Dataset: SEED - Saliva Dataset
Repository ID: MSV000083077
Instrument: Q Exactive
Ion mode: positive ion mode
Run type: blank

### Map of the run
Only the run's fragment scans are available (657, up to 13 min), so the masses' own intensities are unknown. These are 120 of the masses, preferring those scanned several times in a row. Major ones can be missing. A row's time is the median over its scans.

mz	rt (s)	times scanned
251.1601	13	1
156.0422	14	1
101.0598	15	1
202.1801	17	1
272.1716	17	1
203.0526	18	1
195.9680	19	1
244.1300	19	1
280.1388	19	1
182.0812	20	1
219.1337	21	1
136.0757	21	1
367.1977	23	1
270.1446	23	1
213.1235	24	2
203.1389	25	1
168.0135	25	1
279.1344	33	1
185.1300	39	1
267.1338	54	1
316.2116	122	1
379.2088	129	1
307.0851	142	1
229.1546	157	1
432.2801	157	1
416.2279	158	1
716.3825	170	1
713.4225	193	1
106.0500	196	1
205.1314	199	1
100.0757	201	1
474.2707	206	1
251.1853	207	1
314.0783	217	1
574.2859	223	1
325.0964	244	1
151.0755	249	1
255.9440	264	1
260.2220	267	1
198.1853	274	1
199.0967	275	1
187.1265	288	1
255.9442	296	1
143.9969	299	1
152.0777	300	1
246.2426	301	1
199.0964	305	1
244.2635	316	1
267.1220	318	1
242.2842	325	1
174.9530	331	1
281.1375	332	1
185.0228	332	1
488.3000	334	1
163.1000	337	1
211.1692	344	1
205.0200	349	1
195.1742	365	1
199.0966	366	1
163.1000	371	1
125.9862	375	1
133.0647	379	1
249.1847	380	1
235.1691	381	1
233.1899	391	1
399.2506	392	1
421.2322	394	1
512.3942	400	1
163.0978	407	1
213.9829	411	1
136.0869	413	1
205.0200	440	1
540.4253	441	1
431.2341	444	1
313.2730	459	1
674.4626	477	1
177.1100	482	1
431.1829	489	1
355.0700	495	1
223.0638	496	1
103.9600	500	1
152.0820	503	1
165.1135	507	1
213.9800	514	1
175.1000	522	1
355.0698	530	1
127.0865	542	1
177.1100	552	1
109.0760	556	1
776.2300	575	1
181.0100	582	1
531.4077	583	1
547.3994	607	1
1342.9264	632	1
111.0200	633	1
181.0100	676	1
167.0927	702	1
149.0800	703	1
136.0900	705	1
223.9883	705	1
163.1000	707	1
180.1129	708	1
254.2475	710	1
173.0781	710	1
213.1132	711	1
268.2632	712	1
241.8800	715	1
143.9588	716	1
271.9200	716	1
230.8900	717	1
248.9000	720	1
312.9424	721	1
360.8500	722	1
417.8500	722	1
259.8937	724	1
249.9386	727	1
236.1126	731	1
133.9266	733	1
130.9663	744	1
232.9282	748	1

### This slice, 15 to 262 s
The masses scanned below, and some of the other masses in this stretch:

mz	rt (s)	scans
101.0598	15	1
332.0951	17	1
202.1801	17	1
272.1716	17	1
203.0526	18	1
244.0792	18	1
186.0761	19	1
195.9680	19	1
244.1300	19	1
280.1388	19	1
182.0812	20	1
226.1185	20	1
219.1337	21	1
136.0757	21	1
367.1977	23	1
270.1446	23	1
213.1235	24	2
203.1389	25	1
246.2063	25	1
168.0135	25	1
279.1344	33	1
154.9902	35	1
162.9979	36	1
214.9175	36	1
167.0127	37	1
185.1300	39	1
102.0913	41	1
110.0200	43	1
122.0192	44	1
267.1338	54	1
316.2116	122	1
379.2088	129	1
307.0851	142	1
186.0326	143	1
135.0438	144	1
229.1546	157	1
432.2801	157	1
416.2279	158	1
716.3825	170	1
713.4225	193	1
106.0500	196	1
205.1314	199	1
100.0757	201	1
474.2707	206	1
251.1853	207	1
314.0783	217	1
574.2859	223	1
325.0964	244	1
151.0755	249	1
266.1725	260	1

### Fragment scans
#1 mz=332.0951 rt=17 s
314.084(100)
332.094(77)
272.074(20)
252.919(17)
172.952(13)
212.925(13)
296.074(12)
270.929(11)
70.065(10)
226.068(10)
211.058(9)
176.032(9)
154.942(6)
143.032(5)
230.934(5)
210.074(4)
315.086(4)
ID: Likely formula C11H19NO9 ([M+Na]+, ion C11H19NNaO9+).
Ranked candidates for C11H19NO9 [M+Na]+: N-acetylneuraminate, CC(=O)NC1C(O)CC(O)(C(=O)O)OC1C(O)C(O)CO (0.25); CC(=O)N(O)C1C(O)CC(O)(C(=O)O)OC1CC(O)CO (0.07); CC(=O)NC(O)(CC(=O)C(=O)O)CC(O)C(O)C(O)CO (0.05); CC(=O)NC1C(O)CC(O)(C(=O)O)OC(C(O)CO)C1O (0.05); other (0.58)
Annotated peaks: 332.094 C11H19NNaO9+ precursor; 314.084 C11H17NNaO8+; 272.074 C9H15NNaO7+; 226.068 C8H13NNaO5+; 211.058 C8H12NaO5+; 210.074 C8H13NNaO4+; 143.032 C4H8NaO4+; 70.065 C4H8N+

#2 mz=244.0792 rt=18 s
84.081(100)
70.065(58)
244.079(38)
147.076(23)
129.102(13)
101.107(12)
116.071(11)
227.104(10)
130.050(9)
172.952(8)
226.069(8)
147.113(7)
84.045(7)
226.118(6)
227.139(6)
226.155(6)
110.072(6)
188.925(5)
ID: Likely formula C8H15NO6 ([M+Na]+, ion C8H15NNaO6+).
Annotated peaks: 244.079 C8H15NNaO6+ precursor; 226.069 C8H13NNaO5+; 130.050 C5H8NO3+; 116.071 C5H10NO2+; 84.081 C5H10N+; 84.045 C4H6NO+; 70.065 C4H8N+

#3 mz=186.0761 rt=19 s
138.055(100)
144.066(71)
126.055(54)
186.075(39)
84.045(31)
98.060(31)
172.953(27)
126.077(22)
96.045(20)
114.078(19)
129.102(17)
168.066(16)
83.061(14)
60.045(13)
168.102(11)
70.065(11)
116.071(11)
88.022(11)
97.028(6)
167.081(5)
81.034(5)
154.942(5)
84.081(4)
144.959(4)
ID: Ion formula C8H12NO4+; adduct and structure open.
Annotated peaks: 186.075 C8H12NO4+ precursor; 168.066 C8H10NO3+; 144.066 C6H10NO3+; 138.055 C7H8NO2+; 126.055 C6H8NO2+; 116.071 C5H10NO2+; 98.060 C5H8NO+; 97.028 C5H5O2+; 96.045 C5H6NO+; 84.081 C5H10N+; 84.045 C4H6NO+; 81.034 C5H5O+; 70.065 C4H8N+; 60.045 C2H6NO+

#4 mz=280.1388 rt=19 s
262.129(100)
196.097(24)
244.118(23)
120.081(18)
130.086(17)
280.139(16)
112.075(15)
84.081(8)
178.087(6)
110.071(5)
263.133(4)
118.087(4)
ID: Likely formula C11H21NO7 ([M+H]+, ion C11H22NO7+). Likely class: Carboxylic acids and derivatives.
Ranked candidates for C11H21NO7 [M+H]+: CC(C)C(NCC(=O)C(O)C(O)C(O)CO)C(=O)O (0.10); N-(1-Deoxy-1-fructosyl)valine, CC(C)C(NCC1(O)OC(CO)C(O)C1O)C(=O)O (0.08); N-(1-deoxy-fructopyranos-1-yl)-valine betaine, CC(C)C(NCC1(O)OCC(O)C(O)C1O)C(=O)O (0.08); other (0.74)
Annotated peaks: 280.139 C11H22NO7+ precursor; 262.129 C11H20NO6+; 244.118 C11H18NO5+; 196.097 C10H14NO3+; 178.087 C10H12NO2+; 130.086 C6H12NO2+; 120.081 C8H10N+; 118.087 C5H12NO2+; 112.075 C6H10NO+; 84.081 C5H10N+

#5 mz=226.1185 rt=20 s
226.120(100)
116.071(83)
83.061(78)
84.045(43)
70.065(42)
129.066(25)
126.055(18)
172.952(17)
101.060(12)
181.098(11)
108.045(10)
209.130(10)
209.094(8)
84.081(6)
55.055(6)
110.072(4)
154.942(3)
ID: Likely formula C10H15N3O3 ([M+H]+, ion C10H16N3O3+).
Ranked candidates: NC1=NC(C(=O)N2CCCC2C(=O)O)CC1 as [M+H]+ (in silico) (0.12); glutaminylproline, NC(=O)CCC(N)C(=O)N1CCCC1C(=O)O as [M+H-H2O]+ (0.11); N#CCCC(N)C(=O)N1CCCC1C(=O)O as [M+H]+ (in silico) (0.05); other (0.72)
Annotated peaks: 226.120 C10H16N3O3+ precursor; 181.098 C9H13N2O2+; 129.066 C5H9N2O2+; 126.055 C6H8NO2+; 116.071 C5H10NO2+; 110.072 C5H8N3+; 108.045 C6H6NO+; 101.060 C5H9O2+; 84.081 C5H10N+; 84.045 C4H6NO+; 83.061 C4H7N2+; 70.065 C4H8N+; 55.055 C4H7+

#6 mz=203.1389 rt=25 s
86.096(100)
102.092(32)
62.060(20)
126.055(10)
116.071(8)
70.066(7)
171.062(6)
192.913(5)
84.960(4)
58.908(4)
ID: Ion formula C9H19N2O3+; adduct and structure open.
Annotated peaks: 126.055 C6H8NO2+; 116.071 C5H10NO2+; 102.092 C5H12NO+; 86.096 C5H12N+; 70.066 C4H8N+; 62.060 C2H8NO+

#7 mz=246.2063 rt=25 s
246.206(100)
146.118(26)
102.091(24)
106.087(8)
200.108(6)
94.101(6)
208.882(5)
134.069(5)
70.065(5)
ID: Likely formula C13H27NO3 ([M+H]+, ion C13H28NO3+).
Ranked candidates for C13H27NO3 [M+H]+: CC1(C)CC(O)CC(C)(C)N1CCOCCO (in silico) (0.18); CC1(C)CC(OCCO)CC(C)(C)N1CCO (0.05); CC(C)(O)CON1C(C)(C)CC(O)CC1(C)C (0.03); other (0.74)
Annotated peaks: 246.206 C13H28NO3+ precursor; 146.118 C7H16NO2+; 106.087 C4H12NO2+; 102.091 C5H12NO+; 70.065 C4H8N+

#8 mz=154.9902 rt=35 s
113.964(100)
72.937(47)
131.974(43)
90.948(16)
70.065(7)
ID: Likely inorganic or metal-containing ion.

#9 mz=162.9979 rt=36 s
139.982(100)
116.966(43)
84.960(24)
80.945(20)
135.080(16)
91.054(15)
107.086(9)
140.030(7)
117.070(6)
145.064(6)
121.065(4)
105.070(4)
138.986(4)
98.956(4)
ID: Likely inorganic or metal-containing ion.

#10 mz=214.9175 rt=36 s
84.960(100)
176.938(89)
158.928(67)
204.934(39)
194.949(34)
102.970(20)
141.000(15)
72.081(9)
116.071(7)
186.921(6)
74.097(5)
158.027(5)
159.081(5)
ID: Likely inorganic or metal-containing ion.

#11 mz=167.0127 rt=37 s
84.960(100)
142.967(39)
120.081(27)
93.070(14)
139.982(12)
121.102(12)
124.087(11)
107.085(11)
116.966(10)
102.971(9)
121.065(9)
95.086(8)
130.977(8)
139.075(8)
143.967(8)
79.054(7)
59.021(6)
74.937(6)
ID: Likely calcium adduct ion: CaC5H7N2O2+. A better scan would help confirm this.

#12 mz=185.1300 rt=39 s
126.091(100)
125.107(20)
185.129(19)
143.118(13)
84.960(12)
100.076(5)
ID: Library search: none. Formula: undetermined. Low-mass fragments fit 143.118 C7H15N2O+, 126.091 C7H12NO+, 125.107 C7H13N2+.

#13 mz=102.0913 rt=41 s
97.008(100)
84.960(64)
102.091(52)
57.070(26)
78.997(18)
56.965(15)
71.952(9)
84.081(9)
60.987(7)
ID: Ion formula C5H12NO+; adduct and structure open. Much of the strong signal is not assigned to this ion.

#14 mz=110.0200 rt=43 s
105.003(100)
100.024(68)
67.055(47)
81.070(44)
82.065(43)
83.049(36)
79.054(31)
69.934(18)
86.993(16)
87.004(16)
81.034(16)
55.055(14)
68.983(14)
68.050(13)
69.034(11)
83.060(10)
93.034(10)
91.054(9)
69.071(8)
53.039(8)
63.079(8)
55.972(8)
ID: Likely inorganic or metal-containing ion. A better scan would help confirm this.

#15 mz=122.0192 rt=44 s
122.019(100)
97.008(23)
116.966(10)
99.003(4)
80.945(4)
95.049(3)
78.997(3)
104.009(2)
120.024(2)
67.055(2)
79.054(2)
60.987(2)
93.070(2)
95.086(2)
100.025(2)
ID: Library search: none. Formula: undetermined. Neutral losses: H2O to 104.009.

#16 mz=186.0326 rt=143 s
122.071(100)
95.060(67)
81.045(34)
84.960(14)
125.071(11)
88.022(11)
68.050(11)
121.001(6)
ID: Ion formula C6H8N3O2S+; adduct and structure open.
Annotated peaks: 122.071 C6H8N3+; 95.060 C5H7N2+; 88.022 C3H6NS+; 81.045 C4H5N2+; 68.050 C4H6N+

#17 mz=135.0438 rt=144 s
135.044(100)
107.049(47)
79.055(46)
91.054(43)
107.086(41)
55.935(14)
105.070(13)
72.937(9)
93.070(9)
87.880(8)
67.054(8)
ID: Ion formula C8H7O2+; adduct and structure open.
Ranked candidates: Phthalide, O=C1OCc2ccccc21 as [M+H]+ (0.22); Mandelic acid, O=C(O)C(O)c1ccccc1 as [M+H-H2O]+ (0.04); Phthalaldehyde, O=Cc1ccccc1C=O as [M+H]+ (0.03); other (0.71)
Annotated peaks: 135.044 C8H7O2+ precursor; 107.049 C7H7O+; 91.054 C7H7+; 79.055 C6H7+

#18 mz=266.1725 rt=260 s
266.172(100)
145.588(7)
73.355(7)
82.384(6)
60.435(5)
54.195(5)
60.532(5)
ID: Best ion formula, uncertain: C13H25NNaO3+. This ion alone may not settle the call.

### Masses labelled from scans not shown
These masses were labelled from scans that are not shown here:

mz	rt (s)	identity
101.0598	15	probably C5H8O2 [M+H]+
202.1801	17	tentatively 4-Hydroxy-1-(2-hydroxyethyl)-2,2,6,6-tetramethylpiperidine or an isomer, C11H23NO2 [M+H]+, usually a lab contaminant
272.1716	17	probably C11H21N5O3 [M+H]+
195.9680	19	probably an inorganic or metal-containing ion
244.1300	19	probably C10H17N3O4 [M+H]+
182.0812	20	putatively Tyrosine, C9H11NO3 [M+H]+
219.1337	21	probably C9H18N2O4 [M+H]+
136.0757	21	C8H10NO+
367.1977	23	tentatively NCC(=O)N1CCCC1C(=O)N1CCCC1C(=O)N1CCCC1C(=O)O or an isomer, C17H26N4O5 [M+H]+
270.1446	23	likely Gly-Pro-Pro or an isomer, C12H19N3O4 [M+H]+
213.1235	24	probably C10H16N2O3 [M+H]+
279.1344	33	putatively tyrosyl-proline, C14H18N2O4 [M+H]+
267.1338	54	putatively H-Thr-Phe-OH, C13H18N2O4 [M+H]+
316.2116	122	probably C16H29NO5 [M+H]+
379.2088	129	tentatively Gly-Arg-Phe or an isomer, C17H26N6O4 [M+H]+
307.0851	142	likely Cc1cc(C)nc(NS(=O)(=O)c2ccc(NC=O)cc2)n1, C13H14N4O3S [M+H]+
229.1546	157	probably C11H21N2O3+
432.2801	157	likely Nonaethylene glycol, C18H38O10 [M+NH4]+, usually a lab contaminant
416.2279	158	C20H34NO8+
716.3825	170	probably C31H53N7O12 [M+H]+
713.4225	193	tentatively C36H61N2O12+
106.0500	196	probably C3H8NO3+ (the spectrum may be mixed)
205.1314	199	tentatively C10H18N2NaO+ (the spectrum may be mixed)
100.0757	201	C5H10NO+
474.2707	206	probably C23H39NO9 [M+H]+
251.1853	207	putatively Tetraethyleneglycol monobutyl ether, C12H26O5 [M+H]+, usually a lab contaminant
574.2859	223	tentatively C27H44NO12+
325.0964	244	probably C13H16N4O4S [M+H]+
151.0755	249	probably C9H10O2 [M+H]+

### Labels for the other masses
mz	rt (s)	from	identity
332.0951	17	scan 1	probably C11H19NO9 [M+Na]+
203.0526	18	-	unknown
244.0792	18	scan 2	probably C8H15NO6 [M+Na]+
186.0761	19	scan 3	C8H12NO4+
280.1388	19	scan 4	probably C11H21NO7 [M+H]+
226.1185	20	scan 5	probably C10H15N3O3 [M+H]+
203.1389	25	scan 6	C9H19N2O3+
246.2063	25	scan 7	probably C13H27NO3 [M+H]+
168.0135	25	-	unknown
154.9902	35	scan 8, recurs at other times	probably an inorganic or metal-containing ion (perhaps background, or a peak's tail)
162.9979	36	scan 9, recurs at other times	probably an inorganic or metal-containing ion (perhaps background, or a peak's tail)
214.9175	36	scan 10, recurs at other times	probably an inorganic or metal-containing ion (perhaps background, or a peak's tail)
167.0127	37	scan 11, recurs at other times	probably a calcium adduct ion (perhaps background, or a peak's tail)
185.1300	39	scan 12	unknown
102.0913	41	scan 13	probably C5H12NO+ (the spectrum may be mixed)
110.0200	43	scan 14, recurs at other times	probably an inorganic or metal-containing ion (perhaps background, or a peak's tail)
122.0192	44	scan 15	unknown
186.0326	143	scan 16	C6H8N3O2S+
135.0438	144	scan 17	C8H7O2+
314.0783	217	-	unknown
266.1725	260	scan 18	tentatively C13H25NNaO3+